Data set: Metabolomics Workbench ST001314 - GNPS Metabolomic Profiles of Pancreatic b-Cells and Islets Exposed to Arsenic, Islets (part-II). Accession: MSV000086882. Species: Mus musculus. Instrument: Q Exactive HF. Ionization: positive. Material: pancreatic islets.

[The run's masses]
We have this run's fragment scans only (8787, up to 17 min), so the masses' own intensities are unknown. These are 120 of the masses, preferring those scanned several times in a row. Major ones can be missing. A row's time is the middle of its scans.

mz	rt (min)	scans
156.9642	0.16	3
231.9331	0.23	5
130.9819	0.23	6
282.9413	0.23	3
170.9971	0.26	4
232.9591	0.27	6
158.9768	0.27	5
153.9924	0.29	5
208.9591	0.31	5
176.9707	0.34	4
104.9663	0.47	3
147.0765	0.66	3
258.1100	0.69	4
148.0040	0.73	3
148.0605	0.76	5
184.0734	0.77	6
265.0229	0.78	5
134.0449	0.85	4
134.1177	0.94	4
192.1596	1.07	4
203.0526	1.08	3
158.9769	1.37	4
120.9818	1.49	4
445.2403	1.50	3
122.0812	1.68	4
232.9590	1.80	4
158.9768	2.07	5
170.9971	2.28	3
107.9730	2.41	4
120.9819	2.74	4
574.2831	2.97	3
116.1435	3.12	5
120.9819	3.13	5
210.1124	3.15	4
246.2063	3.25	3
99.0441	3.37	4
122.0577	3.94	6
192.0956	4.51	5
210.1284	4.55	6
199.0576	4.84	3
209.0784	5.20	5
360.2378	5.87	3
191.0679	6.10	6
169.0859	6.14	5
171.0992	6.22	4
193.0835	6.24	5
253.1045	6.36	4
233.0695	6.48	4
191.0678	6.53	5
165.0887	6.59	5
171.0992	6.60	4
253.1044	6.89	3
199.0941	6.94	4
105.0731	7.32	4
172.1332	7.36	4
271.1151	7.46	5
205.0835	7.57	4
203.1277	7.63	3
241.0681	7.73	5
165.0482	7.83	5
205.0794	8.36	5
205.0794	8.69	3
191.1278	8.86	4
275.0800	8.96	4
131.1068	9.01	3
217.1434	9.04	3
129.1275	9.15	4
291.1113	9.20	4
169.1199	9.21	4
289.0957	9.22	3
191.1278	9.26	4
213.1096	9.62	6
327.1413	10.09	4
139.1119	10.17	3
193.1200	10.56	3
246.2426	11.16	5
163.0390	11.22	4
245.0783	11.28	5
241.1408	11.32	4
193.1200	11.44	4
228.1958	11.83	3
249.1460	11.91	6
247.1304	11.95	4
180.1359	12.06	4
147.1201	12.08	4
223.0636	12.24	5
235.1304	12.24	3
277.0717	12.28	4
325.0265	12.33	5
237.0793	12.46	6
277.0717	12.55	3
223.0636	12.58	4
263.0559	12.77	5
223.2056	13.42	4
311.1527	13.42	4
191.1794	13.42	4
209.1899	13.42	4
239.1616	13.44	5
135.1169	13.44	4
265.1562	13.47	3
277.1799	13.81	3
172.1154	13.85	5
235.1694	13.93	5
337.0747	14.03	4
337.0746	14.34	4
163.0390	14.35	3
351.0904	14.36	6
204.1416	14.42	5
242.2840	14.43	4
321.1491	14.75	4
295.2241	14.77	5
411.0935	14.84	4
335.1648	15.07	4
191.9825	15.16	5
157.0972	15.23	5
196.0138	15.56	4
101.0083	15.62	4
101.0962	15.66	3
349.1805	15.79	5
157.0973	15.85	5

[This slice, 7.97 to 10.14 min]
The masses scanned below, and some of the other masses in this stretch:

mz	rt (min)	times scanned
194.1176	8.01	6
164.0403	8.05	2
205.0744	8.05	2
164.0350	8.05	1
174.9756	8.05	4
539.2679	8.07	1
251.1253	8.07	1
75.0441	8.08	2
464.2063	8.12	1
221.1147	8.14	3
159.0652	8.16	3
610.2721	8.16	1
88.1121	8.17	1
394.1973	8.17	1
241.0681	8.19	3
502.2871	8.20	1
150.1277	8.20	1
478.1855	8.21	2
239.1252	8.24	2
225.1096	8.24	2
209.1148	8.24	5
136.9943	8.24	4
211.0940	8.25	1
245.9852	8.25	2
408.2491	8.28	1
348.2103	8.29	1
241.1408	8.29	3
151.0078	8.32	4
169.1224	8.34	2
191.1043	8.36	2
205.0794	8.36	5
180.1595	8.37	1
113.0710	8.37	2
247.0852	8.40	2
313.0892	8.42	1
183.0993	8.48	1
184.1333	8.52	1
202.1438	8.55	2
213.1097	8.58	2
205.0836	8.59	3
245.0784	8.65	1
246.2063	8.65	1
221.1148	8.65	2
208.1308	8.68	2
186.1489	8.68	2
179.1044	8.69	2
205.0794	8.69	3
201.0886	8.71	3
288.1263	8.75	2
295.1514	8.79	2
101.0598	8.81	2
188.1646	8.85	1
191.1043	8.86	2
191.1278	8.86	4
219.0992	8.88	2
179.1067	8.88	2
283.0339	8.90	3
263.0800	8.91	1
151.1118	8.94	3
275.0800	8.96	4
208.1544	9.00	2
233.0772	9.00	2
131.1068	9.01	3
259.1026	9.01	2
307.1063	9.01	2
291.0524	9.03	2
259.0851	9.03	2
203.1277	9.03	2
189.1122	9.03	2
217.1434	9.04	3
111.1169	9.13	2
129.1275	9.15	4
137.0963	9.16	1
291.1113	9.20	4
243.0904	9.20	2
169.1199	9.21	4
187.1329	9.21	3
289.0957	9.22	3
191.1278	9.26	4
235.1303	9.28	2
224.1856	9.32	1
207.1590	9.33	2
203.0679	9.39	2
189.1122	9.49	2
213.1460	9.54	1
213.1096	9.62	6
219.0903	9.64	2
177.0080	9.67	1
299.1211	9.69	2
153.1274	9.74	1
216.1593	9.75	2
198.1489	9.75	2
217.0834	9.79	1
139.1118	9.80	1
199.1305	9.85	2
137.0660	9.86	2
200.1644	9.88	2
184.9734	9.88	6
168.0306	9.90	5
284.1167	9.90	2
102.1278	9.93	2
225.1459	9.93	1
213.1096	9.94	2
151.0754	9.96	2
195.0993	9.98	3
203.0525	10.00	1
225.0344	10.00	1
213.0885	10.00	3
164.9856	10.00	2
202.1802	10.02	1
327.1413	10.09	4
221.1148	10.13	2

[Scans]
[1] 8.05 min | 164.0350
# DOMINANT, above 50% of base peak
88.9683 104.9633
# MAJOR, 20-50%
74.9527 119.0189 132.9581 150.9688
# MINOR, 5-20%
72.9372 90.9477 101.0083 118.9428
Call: Reads as inorganic or metal-containing ion.

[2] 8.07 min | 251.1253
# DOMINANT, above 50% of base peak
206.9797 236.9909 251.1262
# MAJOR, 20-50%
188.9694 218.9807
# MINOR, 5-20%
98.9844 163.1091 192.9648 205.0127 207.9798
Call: Ion formula probably C12H20NaO4+. This spectrum alone may not be enough to confirm it. Much of the strong signal is not assigned to this ion.

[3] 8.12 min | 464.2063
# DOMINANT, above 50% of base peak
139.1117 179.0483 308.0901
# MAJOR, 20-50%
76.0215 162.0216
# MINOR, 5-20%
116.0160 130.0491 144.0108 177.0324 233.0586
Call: Likely formula C19H33N3O8S ([M+H]+, ion C19H34N3O8S+). Class: Carboxylic acids and derivatives.
Fragment ions: 308.0901 C10H18N3O6S+ | 162.0216 C5H8NO3S+ | 144.0108 C5H6NO2S+ | 139.1117 C9H15O+ | 130.0491 C5H8NO3+ | 116.0160 C4H6NOS+ | 76.0215 C2H6NS+
Chance of each structure for C19H33N3O8S [M+H]+: GSHNA, CCCCCC1OC(O)CC1SCC(NC(=O)CCC(N)C(=O)O)C(=O)NCC(=O)O, p=0.43 | 4-hydroxynonenal glutathione, CCCCCC(O)C(CC=O)SCC(NC(=O)CCC(N)C(=O)O)C(=O)NCC(=O)O, p=0.22 | CCCCCC(O)CC=C(O)NC(CCC(=O)NC(CS)C(=O)NCC(=O)O)C(=O)O, p=0.03 | something else, p=0.32

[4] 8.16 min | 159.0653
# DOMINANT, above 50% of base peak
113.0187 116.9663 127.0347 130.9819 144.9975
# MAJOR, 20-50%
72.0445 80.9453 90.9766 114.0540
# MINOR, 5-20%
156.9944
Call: Ion formula probably C7H11O4+. Possibly formed in the source. Much of the strong signal is not assigned to this ion.

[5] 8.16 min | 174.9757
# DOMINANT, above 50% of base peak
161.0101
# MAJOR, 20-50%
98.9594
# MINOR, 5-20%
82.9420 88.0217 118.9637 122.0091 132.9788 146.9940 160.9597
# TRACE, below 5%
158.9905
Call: Reads as inorganic or metal-containing ion.

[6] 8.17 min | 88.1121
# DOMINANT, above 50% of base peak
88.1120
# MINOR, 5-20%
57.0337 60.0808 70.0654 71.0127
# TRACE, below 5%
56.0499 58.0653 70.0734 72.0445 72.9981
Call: Likely formula C5H13N ([M+H]+, ion C5H14N+).

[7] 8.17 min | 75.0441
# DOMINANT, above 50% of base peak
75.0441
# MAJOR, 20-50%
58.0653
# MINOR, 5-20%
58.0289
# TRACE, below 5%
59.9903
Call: Ion formula probably C3H7O2+.

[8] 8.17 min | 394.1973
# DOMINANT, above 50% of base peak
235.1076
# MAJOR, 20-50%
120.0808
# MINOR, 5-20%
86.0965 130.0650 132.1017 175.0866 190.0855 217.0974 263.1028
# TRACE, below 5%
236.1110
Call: Likely formula C19H27N3O6 ([M+H]+, ion C19H28N3O6+). Class: Polypeptides.
Fragment ions: 263.1028 C13H15N2O4+ | 235.1076 C12H15N2O3+ | 217.0974 C12H13N2O2+ | 190.0855 C11H12NO2+ | 175.0866 C10H11N2O+ | 132.1017 C6H14NO2+ | 130.0650 C9H8N+ | 120.0808 C8H10N+ | 86.0965 C5H12N+

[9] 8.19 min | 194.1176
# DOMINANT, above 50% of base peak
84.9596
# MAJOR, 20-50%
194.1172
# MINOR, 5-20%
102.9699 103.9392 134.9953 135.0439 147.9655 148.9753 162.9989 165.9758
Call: Ion formula probably C11H16NO2+. This spectrum alone may not be enough to confirm it. Much of the strong signal is not assigned to this ion.

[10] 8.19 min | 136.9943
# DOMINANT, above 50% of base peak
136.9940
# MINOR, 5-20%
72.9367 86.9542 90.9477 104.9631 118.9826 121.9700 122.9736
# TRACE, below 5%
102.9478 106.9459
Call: Reads as inorganic or metal-containing ion.

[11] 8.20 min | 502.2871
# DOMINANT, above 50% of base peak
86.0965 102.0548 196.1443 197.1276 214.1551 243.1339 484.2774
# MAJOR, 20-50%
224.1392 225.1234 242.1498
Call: The ion is C22H40N5O8+.
Fragment ions: 484.2774 C22H38N5O7+ | 243.1339 C11H19N2O4+ | 242.1498 C11H20N3O3+ | 225.1234 C11H17N2O3+ | 224.1392 C11H18N3O2+ | 214.1551 C10H20N3O2+ | 197.1276 C10H17N2O2+ | 196.1443 C10H18N3O+ | 102.0548 C4H8NO2+ | 86.0965 C5H12N+

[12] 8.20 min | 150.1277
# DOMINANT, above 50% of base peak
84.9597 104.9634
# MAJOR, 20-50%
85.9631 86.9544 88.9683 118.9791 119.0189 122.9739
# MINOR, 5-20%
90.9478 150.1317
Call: Ion formula probably C10H16N+. Another ion of the same compound would help confirm this. Much of the strong signal is not assigned to this ion.

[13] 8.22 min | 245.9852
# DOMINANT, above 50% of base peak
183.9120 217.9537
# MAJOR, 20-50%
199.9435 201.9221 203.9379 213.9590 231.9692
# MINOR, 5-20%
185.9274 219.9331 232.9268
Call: Reads as inorganic or metal-containing ion.

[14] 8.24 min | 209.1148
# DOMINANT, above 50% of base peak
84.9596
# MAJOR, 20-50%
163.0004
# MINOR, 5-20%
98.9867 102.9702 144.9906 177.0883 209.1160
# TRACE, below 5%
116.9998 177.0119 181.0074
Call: Ion formula probably C10H18NaO3+. Another ion of the same compound would help confirm this. Much of the strong signal is not assigned to this ion.

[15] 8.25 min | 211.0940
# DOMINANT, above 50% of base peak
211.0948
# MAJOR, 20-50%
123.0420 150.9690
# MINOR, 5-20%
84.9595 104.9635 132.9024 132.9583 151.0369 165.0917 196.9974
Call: The ion is C9H16NaO4+. Another ion of the same compound would help confirm this.

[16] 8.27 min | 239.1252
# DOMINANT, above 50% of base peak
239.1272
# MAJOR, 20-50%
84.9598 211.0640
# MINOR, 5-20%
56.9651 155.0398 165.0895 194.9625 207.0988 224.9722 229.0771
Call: Precursor loses CH4O to 207.0988. No formula scored well. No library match.

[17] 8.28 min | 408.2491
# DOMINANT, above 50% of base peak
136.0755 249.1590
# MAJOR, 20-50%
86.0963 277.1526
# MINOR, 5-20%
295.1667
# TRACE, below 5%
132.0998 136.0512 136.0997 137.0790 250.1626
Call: Tentatively Tyr-Leu-Ile, CCC(C)C(NC(=O)C(CC(C)C)NC(=O)C(N)Cc1ccc(O)cc1)C(=O)O or a related isomer (C21H33N3O5, [M+H]+).
Fragment ions: 295.1667 C18H21N3O+• | 249.1590 C14H21N2O2+ | 136.0755 C8H10NO+ | 86.0963 C5H12N+
Chance of each structure for C21H33N3O5 [M+H]+: Tyr-Leu-Leu, CC(C)CC(NC(=O)C(CC(C)C)NC(=O)C(N)Cc1ccc(O)cc1)C(=O)O, p=0.04 | Tyr-Leu-Ile, CCC(C)C(NC(=O)C(CC(C)C)NC(=O)C(N)Cc1ccc(O)cc1)C(=O)O, p=0.04 | Neurotensin 11-13, CCC(C)C(NC(=O)C(N)Cc1ccc(O)cc1)C(=O)NC(CC(C)C)C(=O)O, p=0.03 | Leu-Tyr-Ile, CCC(C)C(NC(=O)C(Cc1ccc(O)cc1)NC(=O)C(N)CC(C)C)C(=O)O, p=0.03 | something else, p=0.86

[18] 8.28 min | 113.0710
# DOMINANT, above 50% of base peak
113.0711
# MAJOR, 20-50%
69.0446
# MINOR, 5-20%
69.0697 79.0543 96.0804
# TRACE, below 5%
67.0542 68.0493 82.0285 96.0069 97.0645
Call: Likely formula C5H8N2O ([M+H]+, ion C5H9N2O+).

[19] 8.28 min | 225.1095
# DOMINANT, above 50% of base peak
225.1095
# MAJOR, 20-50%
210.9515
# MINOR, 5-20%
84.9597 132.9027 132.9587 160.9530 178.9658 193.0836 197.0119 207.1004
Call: Likely formula C10H18O4 ([M+Na]+, ion C10H18NaO4+).

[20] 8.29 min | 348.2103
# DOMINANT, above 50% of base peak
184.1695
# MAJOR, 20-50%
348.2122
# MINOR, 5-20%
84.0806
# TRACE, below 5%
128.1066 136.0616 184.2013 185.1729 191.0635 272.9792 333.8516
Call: Ranked ion formulas (unconfirmed): C19H30N3OS+ 0.51. The first would be C19H29N3OS as [M+H]+. Assuming C19H30N3OS+: assigned product ions: 184.1695 C11H22NO+, 84.0806 C5H10N+. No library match.

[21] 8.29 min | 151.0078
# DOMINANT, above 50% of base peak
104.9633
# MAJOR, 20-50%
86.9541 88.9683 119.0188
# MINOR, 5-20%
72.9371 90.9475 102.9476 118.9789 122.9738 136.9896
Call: Reads as inorganic or metal-containing ion.

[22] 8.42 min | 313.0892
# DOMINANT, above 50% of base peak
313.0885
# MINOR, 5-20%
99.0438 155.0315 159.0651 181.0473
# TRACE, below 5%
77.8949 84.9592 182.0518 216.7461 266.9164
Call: Likely formula C12H18O8 ([M+Na]+, ion C12H18NaO8+).
Fragment ions: 313.0885 C12H18NaO8+ (precursor) | 181.0473 C7H10NaO4+ | 159.0651 C7H11O4+ | 155.0315 C5H8NaO4+ | 99.0438 C5H7O2+
Chance of each structure for C12H18O8 [M+Na]+: COC(=O)CCC(=O)OCCOC(=O)CCC(=O)OC, p=0.17 | 2-(2-acetyloxypropanoyloxy)ethyl 2-acetyloxypropanoate, CC(=O)OC(C)C(=O)OCCOC(=O)C(C)OC(C)=O, p=0.11 | 2,3-diacetyloxypropyl 2-acetyloxypropanoate, CC(=O)OCC(COC(=O)C(C)OC(C)=O)OC(C)=O, p=0.10 | 2-(3-acetyloxypropanoyloxy)ethyl 3-acetyloxypropanoate, CC(=O)OCCC(=O)OCCOC(=O)CCOC(C)=O, p=0.09 | something else, p=0.53

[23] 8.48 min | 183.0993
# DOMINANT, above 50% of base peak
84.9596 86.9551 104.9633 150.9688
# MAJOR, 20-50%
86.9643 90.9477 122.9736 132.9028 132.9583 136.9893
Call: Reads as inorganic or metal-containing ion.

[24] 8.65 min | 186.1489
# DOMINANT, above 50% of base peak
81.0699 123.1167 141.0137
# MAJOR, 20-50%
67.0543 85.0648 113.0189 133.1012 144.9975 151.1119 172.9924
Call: The ion is C10H20NO2+.
Fragment ions: 151.1119 C10H15O+ | 133.1012 C10H13+ | 123.1167 C9H15+ | 85.0648 C5H9O+ | 81.0699 C6H9+ | 67.0543 C5H7+

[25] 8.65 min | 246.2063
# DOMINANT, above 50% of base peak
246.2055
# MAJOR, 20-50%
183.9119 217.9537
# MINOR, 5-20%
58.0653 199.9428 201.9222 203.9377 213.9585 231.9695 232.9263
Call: Ion formula probably C13H28NO3+.

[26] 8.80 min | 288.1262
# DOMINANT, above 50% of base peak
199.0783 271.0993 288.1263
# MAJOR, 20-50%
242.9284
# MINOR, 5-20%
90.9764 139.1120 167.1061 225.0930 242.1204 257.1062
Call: Likely formula C13H21NO4S ([M+H]+, ion C13H22NO4S+). Class: Carboxylic acids and derivatives.
Fragment ions: 288.1263 C13H22NO4S+ (precursor) | 271.0993 C13H19O4S+ | 242.1204 C12H20NO2S+ | 199.0783 C10H15O2S+ | 167.1061 C10H15O2+ | 139.1120 C9H15O+

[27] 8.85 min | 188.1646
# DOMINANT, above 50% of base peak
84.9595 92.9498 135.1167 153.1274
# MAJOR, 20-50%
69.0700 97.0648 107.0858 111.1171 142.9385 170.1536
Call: The ion is C10H22NO2+.
Fragment ions: 170.1536 C10H20NO+ | 153.1274 C10H17O+ | 135.1167 C10H15+ | 111.1171 C8H15+ | 107.0858 C8H11+ | 97.0648 C6H9O+ | 69.0700 C5H9+

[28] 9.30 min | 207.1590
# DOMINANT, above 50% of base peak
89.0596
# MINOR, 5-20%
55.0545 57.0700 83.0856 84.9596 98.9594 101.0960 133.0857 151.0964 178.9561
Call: The ion is C10H23O4+.
Fragment ions: 151.0964 C6H15O4+ | 133.0857 C6H13O3+ | 101.0960 C6H13O+ | 89.0596 C4H9O2+ | 83.0856 C6H11+ | 57.0700 C4H9+ | 55.0545 C4H7+

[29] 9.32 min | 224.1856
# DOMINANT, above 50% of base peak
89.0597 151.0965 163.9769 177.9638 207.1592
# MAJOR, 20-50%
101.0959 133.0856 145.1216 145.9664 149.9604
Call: Likely Triethylene glycol monobutyl ether, CCCCOCCOCCOCCO (C10H22O4, [M+NH4]+). Much of the strong signal is not assigned to this ion.

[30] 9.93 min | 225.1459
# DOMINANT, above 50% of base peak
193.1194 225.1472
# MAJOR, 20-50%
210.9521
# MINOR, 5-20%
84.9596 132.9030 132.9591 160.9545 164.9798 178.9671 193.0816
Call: Ion formula probably C11H22NaO3+.
Fragment ions: 225.1472 C11H22NaO3+ (precursor) | 193.1194 C10H18NaO2+

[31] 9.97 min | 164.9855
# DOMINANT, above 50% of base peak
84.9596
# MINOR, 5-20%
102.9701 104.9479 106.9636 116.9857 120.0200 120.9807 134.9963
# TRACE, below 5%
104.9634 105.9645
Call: Reads as inorganic or metal-containing ion.

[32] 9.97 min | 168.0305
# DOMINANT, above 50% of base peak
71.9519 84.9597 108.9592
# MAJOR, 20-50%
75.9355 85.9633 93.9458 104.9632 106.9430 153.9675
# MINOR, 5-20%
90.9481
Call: Reads as inorganic or metal-containing ion.

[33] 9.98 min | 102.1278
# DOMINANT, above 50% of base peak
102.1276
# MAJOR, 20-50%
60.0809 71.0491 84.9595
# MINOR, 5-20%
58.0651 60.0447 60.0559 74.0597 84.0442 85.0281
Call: The ion is C6H16N+.

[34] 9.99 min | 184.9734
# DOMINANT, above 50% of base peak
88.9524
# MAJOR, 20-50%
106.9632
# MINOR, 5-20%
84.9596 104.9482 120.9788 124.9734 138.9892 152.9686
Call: Reads as inorganic or metal-containing ion.

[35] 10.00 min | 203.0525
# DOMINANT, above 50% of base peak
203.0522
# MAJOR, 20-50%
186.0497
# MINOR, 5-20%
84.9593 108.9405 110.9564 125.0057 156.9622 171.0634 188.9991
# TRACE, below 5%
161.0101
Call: Likely Diphenylsulfoxide, [O-][S+](c1ccccc1)c1ccccc1 (C12H10OS, [M+H]+).

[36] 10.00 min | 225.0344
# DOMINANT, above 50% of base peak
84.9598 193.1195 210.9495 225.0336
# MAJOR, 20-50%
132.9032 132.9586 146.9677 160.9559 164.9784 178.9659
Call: Appears at about the same time as scan 35, and together they fit one molecule, C12H10OS, as [M+H]+ there and [M+Na]+ here. So this ion is probably C12H10NaOS+.

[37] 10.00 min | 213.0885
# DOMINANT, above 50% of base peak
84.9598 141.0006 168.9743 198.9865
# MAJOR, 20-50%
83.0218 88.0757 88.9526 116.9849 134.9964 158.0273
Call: No formula scored well. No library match.

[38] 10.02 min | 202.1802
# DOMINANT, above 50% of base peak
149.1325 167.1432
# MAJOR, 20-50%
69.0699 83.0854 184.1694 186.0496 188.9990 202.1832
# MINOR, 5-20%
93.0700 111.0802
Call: The ion is C11H24NO2+.
Fragment ions: 184.1694 C11H22NO+ | 167.1432 C11H19O+ | 149.1325 C11H17+ | 111.0802 C7H11O+ | 93.0700 C7H9+ | 83.0854 C6H11+ | 69.0699 C5H9+

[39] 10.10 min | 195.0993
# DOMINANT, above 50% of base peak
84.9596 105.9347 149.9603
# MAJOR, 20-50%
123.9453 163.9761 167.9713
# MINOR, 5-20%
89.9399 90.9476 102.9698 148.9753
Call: Reads as inorganic or metal-containing ion.

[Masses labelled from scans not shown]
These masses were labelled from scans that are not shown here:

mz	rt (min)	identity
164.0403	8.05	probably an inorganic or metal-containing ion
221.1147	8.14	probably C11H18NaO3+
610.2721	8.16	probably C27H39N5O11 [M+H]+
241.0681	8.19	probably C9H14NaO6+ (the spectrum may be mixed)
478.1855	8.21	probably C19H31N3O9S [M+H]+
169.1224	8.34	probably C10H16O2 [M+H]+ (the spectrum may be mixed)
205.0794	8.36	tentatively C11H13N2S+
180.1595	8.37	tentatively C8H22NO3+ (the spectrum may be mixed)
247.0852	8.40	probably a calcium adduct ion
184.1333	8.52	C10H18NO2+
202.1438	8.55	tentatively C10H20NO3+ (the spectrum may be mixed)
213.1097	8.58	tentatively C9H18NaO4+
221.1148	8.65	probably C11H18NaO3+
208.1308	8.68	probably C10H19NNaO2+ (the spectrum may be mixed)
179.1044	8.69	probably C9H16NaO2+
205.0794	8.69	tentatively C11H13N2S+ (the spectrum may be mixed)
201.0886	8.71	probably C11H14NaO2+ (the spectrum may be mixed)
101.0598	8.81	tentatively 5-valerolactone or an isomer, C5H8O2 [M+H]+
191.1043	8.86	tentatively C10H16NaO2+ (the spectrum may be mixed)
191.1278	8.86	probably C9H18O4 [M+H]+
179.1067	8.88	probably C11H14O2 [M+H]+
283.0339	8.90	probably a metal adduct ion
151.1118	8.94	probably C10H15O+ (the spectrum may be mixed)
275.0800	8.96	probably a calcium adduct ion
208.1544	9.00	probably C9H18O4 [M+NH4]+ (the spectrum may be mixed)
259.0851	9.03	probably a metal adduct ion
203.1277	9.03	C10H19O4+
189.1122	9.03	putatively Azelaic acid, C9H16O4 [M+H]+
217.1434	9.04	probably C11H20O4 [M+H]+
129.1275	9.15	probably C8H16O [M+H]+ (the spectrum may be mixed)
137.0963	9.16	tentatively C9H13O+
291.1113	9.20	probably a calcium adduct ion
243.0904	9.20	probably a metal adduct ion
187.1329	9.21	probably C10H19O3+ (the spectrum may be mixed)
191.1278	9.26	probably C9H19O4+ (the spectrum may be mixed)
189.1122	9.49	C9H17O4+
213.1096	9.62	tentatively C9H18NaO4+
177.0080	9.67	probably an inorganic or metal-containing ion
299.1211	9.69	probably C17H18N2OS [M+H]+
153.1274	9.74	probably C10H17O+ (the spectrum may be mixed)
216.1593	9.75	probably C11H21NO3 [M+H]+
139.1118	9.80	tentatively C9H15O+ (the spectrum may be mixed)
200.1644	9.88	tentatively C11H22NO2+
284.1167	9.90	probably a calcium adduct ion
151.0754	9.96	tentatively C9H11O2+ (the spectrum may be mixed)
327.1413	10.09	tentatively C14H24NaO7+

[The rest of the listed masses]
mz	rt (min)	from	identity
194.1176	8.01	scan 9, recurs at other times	tentatively C11H16NO2+ (the spectrum may be mixed) (perhaps background, or a peak's tail)
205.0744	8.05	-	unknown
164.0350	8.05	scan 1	probably an inorganic or metal-containing ion
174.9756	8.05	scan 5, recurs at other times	probably an inorganic or metal-containing ion (perhaps background, or a peak's tail)
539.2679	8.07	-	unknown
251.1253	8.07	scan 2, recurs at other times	tentatively C12H20NaO4+ (the spectrum may be mixed) (perhaps background, or a peak's tail)
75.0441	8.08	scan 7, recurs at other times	tentatively C3H7O2+ (perhaps background, or a peak's tail)
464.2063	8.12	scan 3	probably C19H33N3O8S [M+H]+
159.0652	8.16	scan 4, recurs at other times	tentatively C7H11O4+ (the spectrum may be mixed) (perhaps background, or a peak's tail)
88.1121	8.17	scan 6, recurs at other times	probably C5H13N [M+H]+ (perhaps background, or a peak's tail)
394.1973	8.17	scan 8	probably C19H27N3O6 [M+H]+
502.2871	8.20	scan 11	C22H40N5O8+
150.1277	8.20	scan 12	tentatively C10H16N+ (the spectrum may be mixed)
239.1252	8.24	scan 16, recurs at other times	unknown (perhaps background, or a peak's tail)
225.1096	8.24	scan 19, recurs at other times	probably C10H18O4 [M+Na]+ (perhaps background, or a peak's tail)
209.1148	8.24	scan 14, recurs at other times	tentatively C10H18NaO3+ (the spectrum may be mixed) (perhaps background, or a peak's tail)
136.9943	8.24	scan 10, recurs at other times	probably an inorganic or metal-containing ion (perhaps background, or a peak's tail)
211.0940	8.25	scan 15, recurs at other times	probably C9H16NaO4+ (perhaps background, or a peak's tail)
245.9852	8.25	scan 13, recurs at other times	probably an inorganic or metal-containing ion (perhaps background, or a peak's tail)
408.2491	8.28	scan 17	tentatively Tyr-Leu-Ile or an isomer, C21H33N3O5 [M+H]+
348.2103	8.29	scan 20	unknown
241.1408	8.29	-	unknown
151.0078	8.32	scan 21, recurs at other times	probably an inorganic or metal-containing ion (perhaps background, or a peak's tail)
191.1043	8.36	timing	probably [M+Na]+ of the molecule that gives 169.1224 (C10H16O2)
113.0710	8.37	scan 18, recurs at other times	probably C5H8N2O [M+H]+ (perhaps background, or a peak's tail)
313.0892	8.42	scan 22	probably C12H18O8 [M+Na]+
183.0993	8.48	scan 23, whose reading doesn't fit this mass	unknown
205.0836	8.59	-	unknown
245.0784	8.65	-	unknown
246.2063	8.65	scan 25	tentatively C13H28NO3+
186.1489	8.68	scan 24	C10H20NO2+
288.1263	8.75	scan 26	probably C13H21NO4S [M+H]+
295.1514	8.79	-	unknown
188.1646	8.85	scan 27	C10H22NO2+
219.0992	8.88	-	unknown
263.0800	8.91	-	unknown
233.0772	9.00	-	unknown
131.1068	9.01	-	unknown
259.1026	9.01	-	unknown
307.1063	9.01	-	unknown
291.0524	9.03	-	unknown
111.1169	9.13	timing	probably [M+H-H2O]+ of the molecule that gives 129.1275 (C8H16O)
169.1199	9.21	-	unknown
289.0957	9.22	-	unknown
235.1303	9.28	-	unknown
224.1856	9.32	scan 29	likely Triethylene glycol monobutyl ether, C10H22O4 [M+NH4]+ (the spectrum may be mixed), usually a lab contaminant
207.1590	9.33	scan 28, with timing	probably [M+H]+ of the molecule that gives 224.1856 (likely Triethylene glycol monobutyl ether), usually a lab contaminant
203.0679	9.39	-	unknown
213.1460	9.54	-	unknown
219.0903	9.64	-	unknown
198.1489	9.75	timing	probably [M+H-H2O]+ of the molecule that gives 216.1593 (C11H21NO3)
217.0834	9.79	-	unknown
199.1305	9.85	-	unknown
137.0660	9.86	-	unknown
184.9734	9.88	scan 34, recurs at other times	probably an inorganic or metal-containing ion (perhaps background, or a peak's tail)
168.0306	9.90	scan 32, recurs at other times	probably an inorganic or metal-containing ion (perhaps background, or a peak's tail)
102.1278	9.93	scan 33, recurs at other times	probably C6H16N+ (perhaps background, or a peak's tail)
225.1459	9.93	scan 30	tentatively C11H22NaO3+
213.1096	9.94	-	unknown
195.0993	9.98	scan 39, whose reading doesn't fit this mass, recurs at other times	unknown (perhaps background, or a peak's tail)
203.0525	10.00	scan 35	likely Diphenylsulfoxide, C12H10OS [M+H]+, usually a lab contaminant
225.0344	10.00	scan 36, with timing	probably [M+Na]+ of the molecule that gives 203.0525 (likely Diphenylsulfoxide), usually a lab contaminant
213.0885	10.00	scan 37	unknown
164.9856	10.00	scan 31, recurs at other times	probably an inorganic or metal-containing ion (perhaps background, or a peak's tail)
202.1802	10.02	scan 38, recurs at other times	C11H24NO2+ (perhaps background, or a peak's tail)
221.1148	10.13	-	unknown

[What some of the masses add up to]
- At 8.34 min, 2 masses probably come from one molecule, C10H16O2: 169.1224 [M+H]+ and 191.1043 [M+Na]+.
- At 9.15 min, 2 masses probably come from one molecule, C8H16O: 129.1275 [M+H]+ and 111.1169 [M+H-H2O]+.
- At 9.32 min, 2 masses probably come from one molecule, likely Triethylene glycol monobutyl ether (C10H22O4), usually a lab contaminant: 224.1856 [M+NH4]+ and 207.1590 [M+H]+.
- At 9.75 min, 2 masses probably come from one molecule, C11H21NO3: 216.1593 [M+H]+ and 198.1489 [M+H-H2O]+.
- At 10.00 min, 2 masses probably come from one molecule, likely Diphenylsulfoxide (C12H10OS), usually a lab contaminant: 203.0525 [M+H]+ and 225.0344 [M+Na]+.